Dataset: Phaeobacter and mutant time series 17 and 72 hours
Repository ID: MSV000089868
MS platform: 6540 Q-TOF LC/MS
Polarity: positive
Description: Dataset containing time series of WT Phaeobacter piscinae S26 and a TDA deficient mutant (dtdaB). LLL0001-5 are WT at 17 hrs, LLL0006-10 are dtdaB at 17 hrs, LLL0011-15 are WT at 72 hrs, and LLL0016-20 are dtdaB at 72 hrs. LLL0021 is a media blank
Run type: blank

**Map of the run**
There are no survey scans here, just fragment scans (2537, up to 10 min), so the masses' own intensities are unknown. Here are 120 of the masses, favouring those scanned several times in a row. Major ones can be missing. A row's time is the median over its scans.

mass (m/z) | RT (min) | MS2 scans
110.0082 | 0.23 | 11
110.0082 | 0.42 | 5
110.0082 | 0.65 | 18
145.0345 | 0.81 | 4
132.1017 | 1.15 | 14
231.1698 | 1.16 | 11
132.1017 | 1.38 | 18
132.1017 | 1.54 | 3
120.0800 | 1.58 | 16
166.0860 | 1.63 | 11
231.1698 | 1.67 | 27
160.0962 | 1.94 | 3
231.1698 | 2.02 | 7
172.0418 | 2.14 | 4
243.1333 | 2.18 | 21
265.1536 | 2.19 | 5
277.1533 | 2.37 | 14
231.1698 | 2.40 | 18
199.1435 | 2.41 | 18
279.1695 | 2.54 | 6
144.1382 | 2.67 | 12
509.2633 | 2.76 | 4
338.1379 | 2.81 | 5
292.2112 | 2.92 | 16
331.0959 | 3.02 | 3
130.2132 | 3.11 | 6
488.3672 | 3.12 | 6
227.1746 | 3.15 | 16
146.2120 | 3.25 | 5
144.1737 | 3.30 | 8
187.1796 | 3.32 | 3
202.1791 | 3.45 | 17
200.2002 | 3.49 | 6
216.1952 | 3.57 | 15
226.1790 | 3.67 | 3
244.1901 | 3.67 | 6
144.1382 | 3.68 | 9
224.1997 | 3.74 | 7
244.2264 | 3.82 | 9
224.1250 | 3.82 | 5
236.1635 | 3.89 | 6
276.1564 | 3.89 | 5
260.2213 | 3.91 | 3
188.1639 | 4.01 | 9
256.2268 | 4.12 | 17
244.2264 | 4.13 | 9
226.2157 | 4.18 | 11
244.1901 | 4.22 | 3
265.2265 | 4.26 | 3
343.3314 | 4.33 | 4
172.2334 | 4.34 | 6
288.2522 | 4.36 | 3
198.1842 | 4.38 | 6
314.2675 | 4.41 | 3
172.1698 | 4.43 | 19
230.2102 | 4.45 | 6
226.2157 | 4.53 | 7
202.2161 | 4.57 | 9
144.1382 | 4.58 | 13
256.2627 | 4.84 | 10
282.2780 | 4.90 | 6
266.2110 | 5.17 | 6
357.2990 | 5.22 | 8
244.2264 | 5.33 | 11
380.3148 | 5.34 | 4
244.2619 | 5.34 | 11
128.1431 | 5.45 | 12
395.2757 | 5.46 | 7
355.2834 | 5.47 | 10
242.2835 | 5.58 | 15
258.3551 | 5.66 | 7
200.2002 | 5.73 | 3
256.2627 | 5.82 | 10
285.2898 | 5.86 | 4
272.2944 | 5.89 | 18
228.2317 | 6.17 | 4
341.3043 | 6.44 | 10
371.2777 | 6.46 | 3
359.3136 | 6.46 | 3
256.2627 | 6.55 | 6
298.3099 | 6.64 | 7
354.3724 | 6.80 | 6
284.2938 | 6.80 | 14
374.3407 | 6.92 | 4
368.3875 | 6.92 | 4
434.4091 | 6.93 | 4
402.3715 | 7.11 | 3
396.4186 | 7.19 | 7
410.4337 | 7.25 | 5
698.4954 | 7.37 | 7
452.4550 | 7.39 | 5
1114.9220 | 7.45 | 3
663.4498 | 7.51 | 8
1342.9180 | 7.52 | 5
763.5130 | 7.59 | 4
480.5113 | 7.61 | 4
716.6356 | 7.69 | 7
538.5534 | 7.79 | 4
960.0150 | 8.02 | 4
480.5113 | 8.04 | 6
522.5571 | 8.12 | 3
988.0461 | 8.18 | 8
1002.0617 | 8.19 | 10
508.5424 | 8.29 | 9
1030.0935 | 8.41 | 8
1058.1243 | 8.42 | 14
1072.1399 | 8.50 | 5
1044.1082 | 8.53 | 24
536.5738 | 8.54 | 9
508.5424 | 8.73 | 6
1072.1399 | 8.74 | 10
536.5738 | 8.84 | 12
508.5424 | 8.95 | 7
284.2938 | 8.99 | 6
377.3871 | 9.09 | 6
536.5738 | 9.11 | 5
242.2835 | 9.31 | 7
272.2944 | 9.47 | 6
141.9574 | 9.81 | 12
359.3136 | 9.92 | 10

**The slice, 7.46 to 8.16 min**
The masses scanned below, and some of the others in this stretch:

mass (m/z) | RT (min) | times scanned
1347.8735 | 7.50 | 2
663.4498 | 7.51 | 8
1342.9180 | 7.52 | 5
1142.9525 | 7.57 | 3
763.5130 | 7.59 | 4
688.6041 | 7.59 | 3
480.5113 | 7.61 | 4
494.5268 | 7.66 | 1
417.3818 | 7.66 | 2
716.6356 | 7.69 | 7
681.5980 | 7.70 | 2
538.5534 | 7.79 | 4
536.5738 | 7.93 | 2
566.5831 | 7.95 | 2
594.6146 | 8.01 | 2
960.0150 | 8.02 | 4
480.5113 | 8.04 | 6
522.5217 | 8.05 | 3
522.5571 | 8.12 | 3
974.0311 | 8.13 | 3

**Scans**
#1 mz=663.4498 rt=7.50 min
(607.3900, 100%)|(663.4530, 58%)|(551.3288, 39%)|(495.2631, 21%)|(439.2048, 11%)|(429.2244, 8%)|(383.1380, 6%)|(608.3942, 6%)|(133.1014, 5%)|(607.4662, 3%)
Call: [M+H]+ of C42H63O4P. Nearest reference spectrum Tris(2,4-di-tert-butylphenyl)phosphate, CC(C)(C)c1ccc(OP(=O)(Oc2ccc(C(C)(C)C)cc2C(C)(C)C)Oc2ccc(C(C)(C)C)cc2C(C)(C)C)c(C(C)(C)C)c1; the fit is partial, so an isomer is as likely.
Peak formulas, by exact mass: 663.4530 C42H64O4P+ precursor | 607.3900 C38H56O4P+ | 551.3288 C34H48O4P+ | 495.2631 C30H40O4P+ | 439.2048 C26H32O4P+ | 383.1380 C22H24O4P+

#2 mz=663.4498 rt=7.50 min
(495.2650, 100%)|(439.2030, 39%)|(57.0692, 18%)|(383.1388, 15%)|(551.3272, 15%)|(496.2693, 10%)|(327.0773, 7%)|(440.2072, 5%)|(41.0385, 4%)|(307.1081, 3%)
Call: The ion is C42H64O4P+. Confidence 0.94.
Peak formulas, by exact mass: 551.3272 C34H48O4P+ | 495.2650 C30H40O4P+ | 439.2030 C26H32O4P+ | 383.1388 C22H24O4P+ | 327.0773 C18H16O4P+ | 57.0692 C4H9+

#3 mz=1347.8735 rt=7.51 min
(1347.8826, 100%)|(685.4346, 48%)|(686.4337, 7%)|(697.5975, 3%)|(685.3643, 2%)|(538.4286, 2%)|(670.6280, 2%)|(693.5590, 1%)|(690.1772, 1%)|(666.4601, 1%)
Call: Appears at about the same time as scan 1, and together they fit one molecule, C42H63O4P, as [M+H]+ there and [2M+Na]+ here. The ion is then C84H126NaO8P2+.

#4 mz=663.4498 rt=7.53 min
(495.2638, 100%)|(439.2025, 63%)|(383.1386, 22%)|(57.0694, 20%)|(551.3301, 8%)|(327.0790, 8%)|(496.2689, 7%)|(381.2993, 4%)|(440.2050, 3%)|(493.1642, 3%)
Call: The ion is C42H64O4P+. Confidence 0.94. Likely class: Organic phosphoric acids and derivatives.
Peak formulas, by exact mass: 551.3301 C34H48O4P+ | 495.2638 C30H40O4P+ | 439.2025 C26H32O4P+ | 383.1386 C22H24O4P+ | 57.0694 C4H9+

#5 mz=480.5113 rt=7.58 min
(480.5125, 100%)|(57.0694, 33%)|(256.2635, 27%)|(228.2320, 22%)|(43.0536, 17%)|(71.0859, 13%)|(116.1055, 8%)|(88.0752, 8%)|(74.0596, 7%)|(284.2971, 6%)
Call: C32H66NO+; most likely C32H65NO as [M+H]+. No structure assigned. Confidence 0.96. Likely class: Fatty Acyls.
Peak formulas, by exact mass: 480.5125 C32H66NO+ precursor | 256.2635 C16H34NO+ | 228.2320 C14H30NO+ | 88.0752 C4H10NO+ | 74.0596 C3H8NO+ | 71.0859 C5H11+ | 57.0694 C4H9+ | 43.0536 C3H7+

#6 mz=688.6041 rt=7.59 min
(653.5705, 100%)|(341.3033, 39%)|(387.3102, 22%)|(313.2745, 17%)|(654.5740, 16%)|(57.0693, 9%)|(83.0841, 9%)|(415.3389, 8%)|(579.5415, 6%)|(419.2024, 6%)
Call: C40H82NO7+; most likely C40H78O7 as [M+NH4]+. No structure assigned. Confidence 0.92. Likely class: Glycerolipids. This scan alone may not settle the call.
Structure candidates for C40H78O7 [M+NH4]+, most likely first: 0.07 CCCCCCCCCCCCCCCCCC(=O)OCC(O)COCC(O)COC(=O)CCCCCCCCCCCCCCC (in silico) | 0.06 CCCCCCCCCCCCCCCCCC(=O)OCC(CO)OC(CO)COC(=O)CCCCCCCCCCCCCCC | 0.04 CC(C)CCCCCCCCCCCCCCC(=O)OCC(O)COCC(O)COC(=O)CCCCCCCCCCCCC(C)C (in silico) | 0.83 not listed
Peak formulas, by exact mass: 653.5705 C40H77O6+ | 415.3389 C24H47O5+ | 387.3102 C22H43O5+ | 341.3033 C21H41O3+ | 313.2745 C19H37O3+ | 57.0693 C4H9+

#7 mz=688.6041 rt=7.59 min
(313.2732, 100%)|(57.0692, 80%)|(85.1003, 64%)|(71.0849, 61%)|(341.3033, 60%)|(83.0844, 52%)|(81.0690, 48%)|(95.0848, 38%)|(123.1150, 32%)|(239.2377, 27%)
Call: C40H82NO7+; most likely C40H78O7 as [M+NH4]+. No structure assigned. Confidence 0.97. Likely class: Glycerolipids.
Structure candidates for C40H78O7 [M+NH4]+, most likely first: 0.08 CCCCCCCCCCCCCCCCCC(=O)OCC(O)COCC(O)COC(=O)CCCCCCCCCCCCCCC (in silico) | 0.06 CCCCCCCCCCCCCCCCCC(=O)OCC(CO)OC(CO)COC(=O)CCCCCCCCCCCCCCC | 0.05 CC(C)CCCCCCCCCCCCCCC(=O)OCC(O)COCC(O)COC(=O)CCCCCCCCCCCCC(C)C (in silico) | 0.81 not listed
Peak formulas, by exact mass: 341.3033 C21H41O3+ | 313.2732 C19H37O3+ | 239.2377 C16H31O+ | 95.0848 C7H11+ | 85.1003 C6H13+ | 83.0844 C6H11+ | 81.0690 C6H9+ | 71.0849 C5H11+ | 57.0692 C4H9+

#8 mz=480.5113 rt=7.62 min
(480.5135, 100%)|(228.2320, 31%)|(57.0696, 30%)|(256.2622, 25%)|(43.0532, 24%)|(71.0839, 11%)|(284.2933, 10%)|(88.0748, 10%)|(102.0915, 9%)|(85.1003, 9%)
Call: C32H66NO+; most likely C32H65NO as [M+H]+. No structure assigned. Confidence 0.96. Likely class: Fatty Acyls.
Peak formulas, by exact mass: 480.5135 C32H66NO+ precursor | 284.2933 C18H38NO+ | 256.2622 C16H34NO+ | 228.2320 C14H30NO+ | 102.0915 C5H12NO+ | 88.0748 C4H10NO+ | 85.1003 C6H13+ | 57.0696 C4H9+ | 43.0532 C3H7+

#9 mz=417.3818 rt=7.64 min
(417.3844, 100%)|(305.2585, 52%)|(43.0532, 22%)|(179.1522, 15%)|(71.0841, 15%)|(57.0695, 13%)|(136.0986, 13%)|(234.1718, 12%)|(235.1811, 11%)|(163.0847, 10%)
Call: Low-mass fragments fit 57.0695 C4H9+, 43.0532 C3H7+. Candidate ion formulas, none certain: C27H49N2O+ 0.47. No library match.

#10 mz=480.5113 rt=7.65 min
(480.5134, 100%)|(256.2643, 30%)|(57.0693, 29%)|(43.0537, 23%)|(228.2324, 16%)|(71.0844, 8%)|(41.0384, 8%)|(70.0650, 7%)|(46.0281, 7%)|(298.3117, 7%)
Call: C32H66NO+; most likely C32H65NO as [M+H]+. No structure assigned. Confidence 0.94.
Peak formulas, by exact mass: 480.5134 C32H66NO+ precursor | 298.3117 C19H40NO+ | 256.2643 C16H34NO+ | 228.2324 C14H30NO+ | 71.0844 C5H11+ | 70.0650 C4H8N+ | 57.0693 C4H9+ | 46.0281 CH4NO+ | 43.0537 C3H7+ | 41.0384 C3H5+

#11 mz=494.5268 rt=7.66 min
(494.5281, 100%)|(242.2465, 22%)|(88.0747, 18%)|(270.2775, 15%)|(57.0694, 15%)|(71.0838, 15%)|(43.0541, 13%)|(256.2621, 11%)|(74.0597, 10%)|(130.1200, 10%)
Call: C33H68NO+; most likely C33H67NO as [M+H]+. No structure assigned. This scan alone may not settle the call. Confidence 0.87.
Peak formulas, by exact mass: 494.5281 C33H68NO+ precursor | 270.2775 C17H36NO+ | 256.2621 C16H34NO+ | 242.2465 C15H32NO+ | 88.0747 C4H10NO+ | 74.0597 C3H8NO+ | 57.0694 C4H9+ | 43.0541 C3H7+

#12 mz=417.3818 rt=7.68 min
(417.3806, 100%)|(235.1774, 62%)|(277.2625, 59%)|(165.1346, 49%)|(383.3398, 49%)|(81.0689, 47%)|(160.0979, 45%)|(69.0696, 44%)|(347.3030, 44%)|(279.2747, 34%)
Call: Low-mass fragments fit 69.0696 C5H9+. No confident formula. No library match.

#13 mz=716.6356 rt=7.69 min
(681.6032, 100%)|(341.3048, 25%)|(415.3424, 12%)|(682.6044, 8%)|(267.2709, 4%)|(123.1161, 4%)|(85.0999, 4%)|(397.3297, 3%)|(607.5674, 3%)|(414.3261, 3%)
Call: C42H86NO7+; most likely C42H82O7 as [M+NH4]+. No structure assigned. Confidence 0.97.
Structure candidates for C42H82O7 [M+NH4]+, most likely first: 0.12 CCCCCCCCCCCCCCCCCC(=O)OCC(O)COCC(O)COC(=O)CCCCCCCCCCCCCCCCC | 0.07 CCCCCCCCCCCCCCCCCC(=O)OCC(COCC(O)CO)OC(=O)CCCCCCCCCCCCCCCCC | 0.06 CCCCCCCCCCCCCCCCCC(=O)OC(CO)COCC(CO)OC(=O)CCCCCCCCCCCCCCCCC | 0.04 CCCCCCCCCCCCCCCCCC(=O)OCC(O)COCC(CO)OC(=O)CCCCCCCCCCCCCCCCC | 0.03 CCCCCCCCCCCCCCCCCC(=O)OCC(COC(=O)CCCCCCCCCCCCCCCCC)OCC(O)CO (in silico) | 0.68 not listed
Peak formulas, by exact mass: 681.6032 C42H81O6+ | 415.3424 C24H47O5+ | 341.3048 C21H41O3+ | 123.1161 C9H15+

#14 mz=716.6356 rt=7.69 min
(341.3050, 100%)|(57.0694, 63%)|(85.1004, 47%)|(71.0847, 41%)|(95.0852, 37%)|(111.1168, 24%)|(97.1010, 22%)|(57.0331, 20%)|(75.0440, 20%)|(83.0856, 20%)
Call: C42H86NO7+; most likely C42H82O7 as [M+NH4]+. No structure assigned. Confidence 0.98.
Structure candidates for C42H82O7 [M+NH4]+, most likely first: 0.16 CCCCCCCCCCCCCCCCCC(=O)OCC(COCC(O)CO)OC(=O)CCCCCCCCCCCCCCCCC | 0.06 CCCCCCCCCCCCCCCCCC(=O)OCC(COC(=O)CCCCCCCCCCCCCCCCC)OCC(O)CO (in silico) | 0.05 CCCCCCCCCCCCCCCCCC(=O)OCC(O)COCC(CO)OC(=O)CCCCCCCCCCCCCCCCC | 0.05 CC(C)CCCCCCCCCCCCCCC(=O)OCC(O)COCC(O)COC(=O)CCCCCCCCCCCCCCC(C)C | 0.04 CCCCCCCCCCCCCCCCCC(=O)OCC(O)COCC(O)COC(=O)CCCCCCCCCCCCCCCCC | 0.64 not listed
Peak formulas, by exact mass: 341.3050 C21H41O3+ | 111.1168 C8H15+ | 97.1010 C7H13+ | 95.0852 C7H11+ | 85.1004 C6H13+ | 83.0856 C6H11+ | 75.0440 C3H7O2+ | 71.0847 C5H11+ | 57.0694 C4H9+ | 57.0331 C3H5O+

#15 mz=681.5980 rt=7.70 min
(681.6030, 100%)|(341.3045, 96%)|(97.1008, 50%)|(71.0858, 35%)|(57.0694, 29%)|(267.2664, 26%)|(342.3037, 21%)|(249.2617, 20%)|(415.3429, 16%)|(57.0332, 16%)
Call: Appears at about the same time as scan 13, and together they fit one molecule, C42H82O7, as [M+NH4]+ there and [M+H-H2O]+ here. So this ion is probably C42H81O6+.
Peak formulas, by exact mass: 681.6030 C42H81O6+ precursor | 415.3429 C24H47O5+ | 341.3045 C21H41O3+ | 267.2664 C18H35O+ | 97.1008 C7H13+ | 71.0858 C5H11+ | 57.0694 C4H9+ | 57.0332 C3H5O+

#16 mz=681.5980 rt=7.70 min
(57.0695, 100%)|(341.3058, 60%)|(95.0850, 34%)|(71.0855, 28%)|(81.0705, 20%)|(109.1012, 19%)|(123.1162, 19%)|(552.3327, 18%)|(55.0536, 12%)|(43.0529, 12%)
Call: Elutes with scan 13, and the two masses fit one molecule, C42H82O7, as [M+NH4]+ there and [M+H-H2O]+ here. The ion is then C42H81O6+.
Peak formulas, by exact mass: 341.3058 C21H41O3+ | 123.1162 C9H15+ | 109.1012 C8H13+ | 95.0850 C7H11+ | 81.0705 C6H9+ | 71.0855 C5H11+ | 57.0695 C4H9+ | 55.0536 C4H7+

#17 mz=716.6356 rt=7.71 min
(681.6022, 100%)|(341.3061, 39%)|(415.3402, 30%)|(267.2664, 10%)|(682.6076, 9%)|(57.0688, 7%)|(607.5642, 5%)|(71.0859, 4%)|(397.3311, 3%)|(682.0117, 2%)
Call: C42H86NO7+; most likely C42H82O7 as [M+NH4]+. No structure assigned. Confidence 0.97.
Structure candidates for C42H82O7 [M+NH4]+, most likely first: 0.12 CCCCCCCCCCCCCCCCCC(=O)OCC(O)COCC(O)COC(=O)CCCCCCCCCCCCCCCCC | 0.07 CCCCCCCCCCCCCCCCCC(=O)OCC(COCC(O)CO)OC(=O)CCCCCCCCCCCCCCCCC | 0.06 CCCCCCCCCCCCCCCCCC(=O)OC(CO)COCC(CO)OC(=O)CCCCCCCCCCCCCCCCC | 0.04 CCCCCCCCCCCCCCCCCC(=O)OCC(O)COCC(CO)OC(=O)CCCCCCCCCCCCCCCCC | 0.03 CCCCCCCCCCCCCCCCCC(=O)OCC(COC(=O)CCCCCCCCCCCCCCCCC)OCC(O)CO (in silico) | 0.68 not listed
Peak formulas, by exact mass: 681.6022 C42H81O6+ | 607.5642 C39H75O4+ | 415.3402 C24H47O5+ | 341.3061 C21H41O3+ | 267.2664 C18H35O+ | 71.0859 C5H11+ | 57.0688 C4H9+

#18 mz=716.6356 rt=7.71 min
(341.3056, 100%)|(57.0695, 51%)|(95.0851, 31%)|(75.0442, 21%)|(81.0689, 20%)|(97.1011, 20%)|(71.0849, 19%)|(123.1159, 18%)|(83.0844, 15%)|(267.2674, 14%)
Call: C42H86NO7+; most likely C42H82O7 as [M+NH4]+. No structure assigned. Confidence 0.96.
Structure candidates for C42H82O7 [M+NH4]+, most likely first: 0.09 CCCCCCCCCCCCCCCCCC(=O)OCC(O)COCC(O)COC(=O)CCCCCCCCCCCCCCCCC | 0.07 CCCCCCCCCCCCCCCCCC(=O)OCC(COCC(O)CO)OC(=O)CCCCCCCCCCCCCCCCC | 0.05 CCCCCCCCCCCCCCCCCC(=O)OCC(O)COCC(CO)OC(=O)CCCCCCCCCCCCCCCCC | 0.03 CCCCCCCCCCCCCCCCCC(=O)OC(CO)COCC(CO)OC(=O)CCCCCCCCCCCCCCCCC | 0.76 not listed
Peak formulas, by exact mass: 341.3056 C21H41O3+ | 267.2674 C18H35O+ | 123.1159 C9H15+ | 97.1011 C7H13+ | 95.0851 C7H11+ | 83.0844 C6H11+ | 81.0689 C6H9+ | 75.0442 C3H7O2+ | 71.0849 C5H11+ | 57.0695 C4H9+

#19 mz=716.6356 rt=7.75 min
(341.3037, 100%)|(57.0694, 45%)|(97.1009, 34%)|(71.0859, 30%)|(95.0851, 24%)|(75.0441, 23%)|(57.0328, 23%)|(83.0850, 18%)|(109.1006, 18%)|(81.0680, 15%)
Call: C42H86NO7+; most likely C42H82O7 as [M+NH4]+. No structure assigned. Confidence 0.98. Likely class: Glycerolipids.
Structure candidates for C42H82O7 [M+NH4]+, most likely first: 0.16 CCCCCCCCCCCCCCCCCC(=O)OCC(COCC(O)CO)OC(=O)CCCCCCCCCCCCCCCCC | 0.06 CCCCCCCCCCCCCCCCCC(=O)OCC(COC(=O)CCCCCCCCCCCCCCCCC)OCC(O)CO (in silico) | 0.05 CCCCCCCCCCCCCCCCCC(=O)OCC(O)COCC(CO)OC(=O)CCCCCCCCCCCCCCCCC | 0.05 CC(C)CCCCCCCCCCCCCCC(=O)OCC(O)COCC(O)COC(=O)CCCCCCCCCCCCCCC(C)C | 0.04 CCCCCCCCCCCCCCCCCC(=O)OCC(O)COCC(O)COC(=O)CCCCCCCCCCCCCCCCC | 0.64 not listed
Peak formulas, by exact mass: 341.3037 C21H41O3+ | 109.1006 C8H13+ | 97.1009 C7H13+ | 95.0851 C7H11+ | 83.0850 C6H11+ | 75.0441 C3H7O2+ | 71.0859 C5H11+ | 57.0694 C4H9+ | 57.0328 C3H5O+

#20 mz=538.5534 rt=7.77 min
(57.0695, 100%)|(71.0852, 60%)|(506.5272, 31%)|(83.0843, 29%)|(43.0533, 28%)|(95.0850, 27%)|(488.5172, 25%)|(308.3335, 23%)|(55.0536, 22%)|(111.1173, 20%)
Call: Ion formula probably C35H72NO2+. Confidence 0.82.
Peak formulas, by exact mass: 506.5272 C34H68NO+ | 488.5172 C34H66N+ | 111.1173 C8H15+ | 95.0850 C7H11+ | 83.0843 C6H11+ | 71.0852 C5H11+ | 57.0695 C4H9+ | 55.0536 C4H7+ | 43.0533 C3H7+

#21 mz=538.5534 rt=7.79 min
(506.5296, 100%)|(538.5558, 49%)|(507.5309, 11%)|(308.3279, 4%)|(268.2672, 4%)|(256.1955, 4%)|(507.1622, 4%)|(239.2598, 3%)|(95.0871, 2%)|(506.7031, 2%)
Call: Ion formula probably C35H72NO2+. Confidence 0.81.
Structure candidates for C35H71NO2 [M+H]+, most likely first: 0.14 CCCCCCCCCCC(CCCNC1CCCCC1)(C(CCCCCCC)C(C)C)C(C)(OC)OC | 0.86 not listed
Peak formulas, by exact mass: 538.5558 C35H72NO2+ precursor | 506.5296 C34H68NO+

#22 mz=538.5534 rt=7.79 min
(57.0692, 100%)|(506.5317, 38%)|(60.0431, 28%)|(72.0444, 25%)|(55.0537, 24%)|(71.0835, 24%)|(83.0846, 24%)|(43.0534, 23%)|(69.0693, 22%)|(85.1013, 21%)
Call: Ion formula probably C35H72NO2+. Confidence 0.60.
Peak formulas, by exact mass: 506.5317 C34H68NO+ | 85.1013 C6H13+ | 83.0846 C6H11+ | 69.0693 C5H9+ | 57.0692 C4H9+ | 55.0537 C4H7+ | 43.0534 C3H7+

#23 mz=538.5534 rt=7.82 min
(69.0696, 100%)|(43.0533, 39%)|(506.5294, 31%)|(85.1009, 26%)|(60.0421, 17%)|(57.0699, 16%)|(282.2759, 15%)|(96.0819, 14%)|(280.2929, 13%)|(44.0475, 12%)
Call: Ion formula probably C35H72NO2+. Confidence 0.61.
Peak formulas, by exact mass: 506.5294 C34H68NO+ | 85.1009 C6H13+ | 69.0696 C5H9+ | 57.0699 C4H9+ | 43.0533 C3H7+

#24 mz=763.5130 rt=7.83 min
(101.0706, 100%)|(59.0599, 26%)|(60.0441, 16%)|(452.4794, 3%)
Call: Low-mass fragments fit 101.0706 C4H9N2O+, 60.0441 C2H6NO+, 59.0599 C2H7N2+. No confident formula. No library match.

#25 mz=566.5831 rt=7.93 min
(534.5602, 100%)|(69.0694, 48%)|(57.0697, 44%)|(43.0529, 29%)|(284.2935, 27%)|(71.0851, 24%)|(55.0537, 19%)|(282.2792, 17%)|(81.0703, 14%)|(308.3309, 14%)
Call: Mass differences fit CH4O to 534.5602. Candidate ion formulas, none certain: C37H76NO2+ 0.58. If C37H76NO2+: assigned product ions: 534.5602 C36H72NO+, 308.3309 C21H42N+, 284.2935 C18H38NO+, 282.2792 C18H36NO+, 81.0703 C6H9+, 71.0851 C5H11+, 69.0694 C5H9+, 57.0697 C4H9+, 55.0537 C4H7+. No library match.

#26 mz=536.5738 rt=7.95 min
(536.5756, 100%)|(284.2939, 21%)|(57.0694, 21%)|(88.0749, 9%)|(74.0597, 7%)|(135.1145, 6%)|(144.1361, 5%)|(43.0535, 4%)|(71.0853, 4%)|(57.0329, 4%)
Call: C36H74NO+; most likely C36H73NO as [M+H]+. No structure assigned. Confidence 0.89.
Structure candidates for C36H73NO [M+H]+, most likely first: 0.45 N-octadecyloctadecanamide, CCCCCCCCCCCCCCCCCCNC(=O)CCCCCCCCCCCCCCCCC | 0.04 CCCCCCCCCCCCCCCCCCNC(=O)CCCCCCCCCCCCCCC(C)C (in silico) | 0.51 not listed
Peak formulas, by exact mass: 536.5756 C36H74NO+ precursor | 284.2939 C18H38NO+ | 88.0749 C4H10NO+ | 74.0597 C3H8NO+ | 71.0853 C5H11+ | 57.0694 C4H9+ | 57.0329 C3H5O+ | 43.0535 C3H7+

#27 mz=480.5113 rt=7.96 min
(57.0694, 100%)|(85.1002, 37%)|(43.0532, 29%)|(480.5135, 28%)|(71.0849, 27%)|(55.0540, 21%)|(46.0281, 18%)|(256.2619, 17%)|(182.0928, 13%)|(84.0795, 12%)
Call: C32H66NO+; most likely C32H65NO as [M+H]+. No structure assigned. Confidence 0.95.
Structure candidates for C32H65NO [M+H]+, most likely first: 0.16 CCCCCCCCCCCCCCCCN(C=O)CCCCCCCCCCCCCCC (in silico) | 0.03 N-hexadecylhexadecanamide, CCCCCCCCCCCCCCCCNC(=O)CCCCCCCCCCCCCCC | 0.81 not listed
Peak formulas, by exact mass: 480.5135 C32H66NO+ precursor | 256.2619 C16H34NO+ | 85.1002 C6H13+ | 71.0849 C5H11+ | 57.0694 C4H9+ | 55.0540 C4H7+ | 46.0281 CH4NO+ | 43.0532 C3H7+

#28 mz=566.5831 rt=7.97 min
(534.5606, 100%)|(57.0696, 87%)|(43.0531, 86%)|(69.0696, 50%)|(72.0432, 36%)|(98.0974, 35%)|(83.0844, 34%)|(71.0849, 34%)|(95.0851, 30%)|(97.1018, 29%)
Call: Mass differences fit CH4O to 534.5606. Candidate ion formulas, none certain: C37H76NO2+ 0.61. If C37H76NO2+: fragment formulas: 534.5606 C36H72NO+, 98.0974 C6H12N+, 97.1018 C7H13+, 95.0851 C7H11+, 83.0844 C6H11+, 72.0432 C3H6NO+, 71.0849 C5H11+, 69.0696 C5H9+, 57.0696 C4H9+, 43.0531 C3H7+. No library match.

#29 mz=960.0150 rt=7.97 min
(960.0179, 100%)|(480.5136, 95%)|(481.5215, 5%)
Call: Appears at about the same time as scan 27, and the two masses fit one molecule, C32H65NO, as [M+H]+ there and [2M+H]+ here. That would make the ion C64H131N2O2+.
Peak formulas, by exact mass: 960.0179 C64H131N2O2+ precursor | 480.5136 C32H66NO+

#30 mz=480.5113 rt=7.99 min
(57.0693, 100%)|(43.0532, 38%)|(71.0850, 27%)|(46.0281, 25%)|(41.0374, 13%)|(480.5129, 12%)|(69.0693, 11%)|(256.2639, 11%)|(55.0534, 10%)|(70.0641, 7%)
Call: C32H66NO+; most likely C32H65NO as [M+H]+. No structure assigned. Confidence 0.97.
Structure candidates for C32H65NO [M+H]+, most likely first: 0.16 CCCCCCCCCCCCCCCCN(C=O)CCCCCCCCCCCCCCC (in silico) | 0.03 N-hexadecylhexadecanamide, CCCCCCCCCCCCCCCCNC(=O)CCCCCCCCCCCCCCC | 0.81 not listed
Peak formulas, by exact mass: 480.5129 C32H66NO+ precursor | 256.2639 C16H34NO+ | 71.0850 C5H11+ | 70.0641 C4H8N+ | 69.0693 C5H9+ | 57.0693 C4H9+ | 55.0534 C4H7+ | 46.0281 CH4NO+ | 43.0532 C3H7+ | 41.0374 C3H5+

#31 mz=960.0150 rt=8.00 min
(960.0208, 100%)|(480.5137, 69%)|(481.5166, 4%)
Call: Appears at about the same time as scan 27, and together they fit one molecule, C32H65NO, as [M+H]+ there and [2M+H]+ here. That would make the ion C64H131N2O2+.
Peak formulas, by exact mass: 960.0208 C64H131N2O2+ precursor | 480.5137 C32H66NO+

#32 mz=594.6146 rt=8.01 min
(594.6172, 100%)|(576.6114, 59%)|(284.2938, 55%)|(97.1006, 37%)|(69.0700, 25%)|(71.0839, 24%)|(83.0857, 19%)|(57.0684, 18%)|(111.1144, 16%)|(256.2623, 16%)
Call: Low-mass fragments fit 97.1006 C7H13+, 83.0857 C6H11+, 69.0700 C5H9+. No confident formula. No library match.

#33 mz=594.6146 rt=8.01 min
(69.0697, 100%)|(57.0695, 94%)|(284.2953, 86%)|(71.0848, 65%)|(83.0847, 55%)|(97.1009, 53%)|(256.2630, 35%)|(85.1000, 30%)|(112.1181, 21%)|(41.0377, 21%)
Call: Ion formula probably C39H80NO2+. Confidence 0.64.
Peak formulas, by exact mass: 284.2953 C18H38NO+ | 256.2630 C16H34NO+ | 97.1009 C7H13+ | 85.1000 C6H13+ | 83.0847 C6H11+ | 71.0848 C5H11+ | 69.0697 C5H9+ | 57.0695 C4H9+ | 41.0377 C3H5+

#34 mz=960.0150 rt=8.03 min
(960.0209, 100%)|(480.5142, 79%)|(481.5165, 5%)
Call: Appears at about the same time as scan 27, and together they fit one molecule, C32H65NO, as [M+H]+ there and [2M+H]+ here. So this ion is probably C64H131N2O2+.
Peak formulas, by exact mass: 960.0209 C64H131N2O2+ precursor | 480.5142 C32H66NO+

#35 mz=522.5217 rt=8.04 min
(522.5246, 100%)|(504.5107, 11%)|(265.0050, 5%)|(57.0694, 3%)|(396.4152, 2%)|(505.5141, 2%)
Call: The ion is C34H68NO2+. Confidence 0.99.
Peak formulas, by exact mass: 522.5246 C34H68NO2+ precursor | 504.5107 C34H66NO+ | 57.0694 C4H9+

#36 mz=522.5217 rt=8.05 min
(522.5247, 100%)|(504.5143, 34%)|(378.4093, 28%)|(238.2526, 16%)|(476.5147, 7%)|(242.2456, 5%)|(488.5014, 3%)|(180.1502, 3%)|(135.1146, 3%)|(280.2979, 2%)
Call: The ion is C34H68NO2+. Confidence 0.97.
Peak formulas, by exact mass: 522.5247 C34H68NO2+ precursor | 504.5143 C34H66NO+ | 378.4093 C26H52N+ | 280.2979 C19H38N+ | 238.2526 C16H32N+

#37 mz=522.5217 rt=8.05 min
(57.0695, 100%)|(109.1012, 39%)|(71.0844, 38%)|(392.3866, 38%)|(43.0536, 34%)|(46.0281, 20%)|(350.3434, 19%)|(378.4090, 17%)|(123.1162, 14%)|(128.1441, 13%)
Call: Ion formula probably C34H68NO2+. Confidence 0.80.
Peak formulas, by exact mass: 392.3866 C26H50NO+ | 378.4090 C26H52N+ | 350.3434 C23H44NO+ | 128.1441 C8H18N+ | 123.1162 C9H15+ | 109.1012 C8H13+ | 71.0844 C5H11+ | 57.0695 C4H9+ | 46.0281 CH4NO+ | 43.0536 C3H7+

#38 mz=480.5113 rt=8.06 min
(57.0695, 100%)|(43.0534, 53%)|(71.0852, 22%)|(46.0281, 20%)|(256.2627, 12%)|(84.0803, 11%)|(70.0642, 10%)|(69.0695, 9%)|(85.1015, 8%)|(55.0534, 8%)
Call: The ion is C32H66NO+. Confidence 0.99.
Peak formulas, by exact mass: 256.2627 C16H34NO+ | 85.1015 C6H13+ | 84.0803 C5H10N+ | 71.0852 C5H11+ | 70.0642 C4H8N+ | 69.0695 C5H9+ | 57.0695 C4H9+ | 55.0534 C4H7+ | 46.0281 CH4NO+ | 43.0534 C3H7+

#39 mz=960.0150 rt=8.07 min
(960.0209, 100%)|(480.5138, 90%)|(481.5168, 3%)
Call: Appears at about the same time as scan 27, and the two masses fit one molecule, C32H65NO, as [M+H]+ there and [2M+H]+ here. So this ion is probably C64H131N2O2+.
Peak formulas, by exact mass: 960.0209 C64H131N2O2+ precursor | 480.5138 C32H66NO+

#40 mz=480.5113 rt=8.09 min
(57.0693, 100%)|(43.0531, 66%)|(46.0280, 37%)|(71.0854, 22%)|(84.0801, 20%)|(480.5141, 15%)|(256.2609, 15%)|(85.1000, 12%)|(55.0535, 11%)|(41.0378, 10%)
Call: The ion is C32H66NO+. Confidence 0.99.
Peak formulas, by exact mass: 480.5141 C32H66NO+ precursor | 85.1000 C6H13+ | 84.0801 C5H10N+ | 71.0854 C5H11+ | 57.0693 C4H9+ | 55.0535 C4H7+ | 46.0280 CH4NO+ | 43.0531 C3H7+ | 41.0378 C3H5+

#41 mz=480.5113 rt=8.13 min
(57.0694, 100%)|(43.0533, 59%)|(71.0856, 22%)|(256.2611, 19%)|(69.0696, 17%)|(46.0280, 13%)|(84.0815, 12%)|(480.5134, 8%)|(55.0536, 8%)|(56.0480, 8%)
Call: The ion is C32H66NO+. Confidence 0.99.
Peak formulas, by exact mass: 480.5134 C32H66NO+ precursor | 84.0815 C5H10N+ | 71.0856 C5H11+ | 69.0696 C5H9+ | 57.0694 C4H9+ | 55.0536 C4H7+ | 46.0280 CH4NO+ | 43.0533 C3H7+

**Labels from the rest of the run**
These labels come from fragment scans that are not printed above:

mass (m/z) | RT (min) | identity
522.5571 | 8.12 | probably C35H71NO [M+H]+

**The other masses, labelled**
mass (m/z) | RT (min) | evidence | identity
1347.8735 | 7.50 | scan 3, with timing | probably [2M+Na]+ of the molecule that gives 663.4498 (tentatively Tris(2,4-di-tert-butylphenyl)phosphate or an isomer), usually a lab contaminant
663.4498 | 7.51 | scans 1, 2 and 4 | tentatively Tris(2,4-di-tert-butylphenyl)phosphate or an isomer, C42H63O4P [M+H]+, usually a lab contaminant
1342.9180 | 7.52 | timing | probably [2M+NH4]+ of the molecule that gives 663.4498 (tentatively Tris(2,4-di-tert-butylphenyl)phosphate or an isomer), usually a lab contaminant
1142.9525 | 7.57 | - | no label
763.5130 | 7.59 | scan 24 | no label
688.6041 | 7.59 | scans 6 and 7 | probably C40H78O7 [M+NH4]+
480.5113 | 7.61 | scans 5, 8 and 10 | probably C32H65NO [M+H]+
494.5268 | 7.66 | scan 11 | probably C33H67NO [M+H]+
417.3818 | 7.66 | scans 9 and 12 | no label
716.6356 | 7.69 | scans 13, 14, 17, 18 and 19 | probably C42H82O7 [M+NH4]+
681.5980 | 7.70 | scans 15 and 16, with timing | probably [M+H-H2O]+ of the molecule that gives 716.6356 (C42H82O7)
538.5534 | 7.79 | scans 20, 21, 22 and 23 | tentatively C35H72NO2+
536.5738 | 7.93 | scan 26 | probably C36H73NO [M+H]+
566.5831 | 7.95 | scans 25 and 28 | no label
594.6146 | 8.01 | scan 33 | tentatively C39H80NO2+
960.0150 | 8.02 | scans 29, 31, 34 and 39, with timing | probably [2M+H]+ of the molecule that gives 480.5113 (C32H65NO)
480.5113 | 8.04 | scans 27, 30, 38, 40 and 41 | probably C32H65NO [M+H]+
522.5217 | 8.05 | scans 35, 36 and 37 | C34H68NO2+
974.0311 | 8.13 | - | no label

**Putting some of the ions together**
- At 7.51 min, 3 masses probably come from one molecule, tentatively Tris(2,4-di-tert-butylphenyl)phosphate or an isomer (C42H63O4P), usually a lab contaminant: 663.4498 [M+H]+, 1347.8735 [2M+Na]+ and 1342.9180 [2M+NH4]+.
- At 7.69 min, 2 masses probably come from one molecule, C42H82O7: 716.6356 [M+NH4]+ and 681.5980 [M+H-H2O]+.
- At 8.04 min, 2 masses probably come from one molecule, C32H65NO: 480.5113 [M+H]+ and 960.0150 [2M+H]+.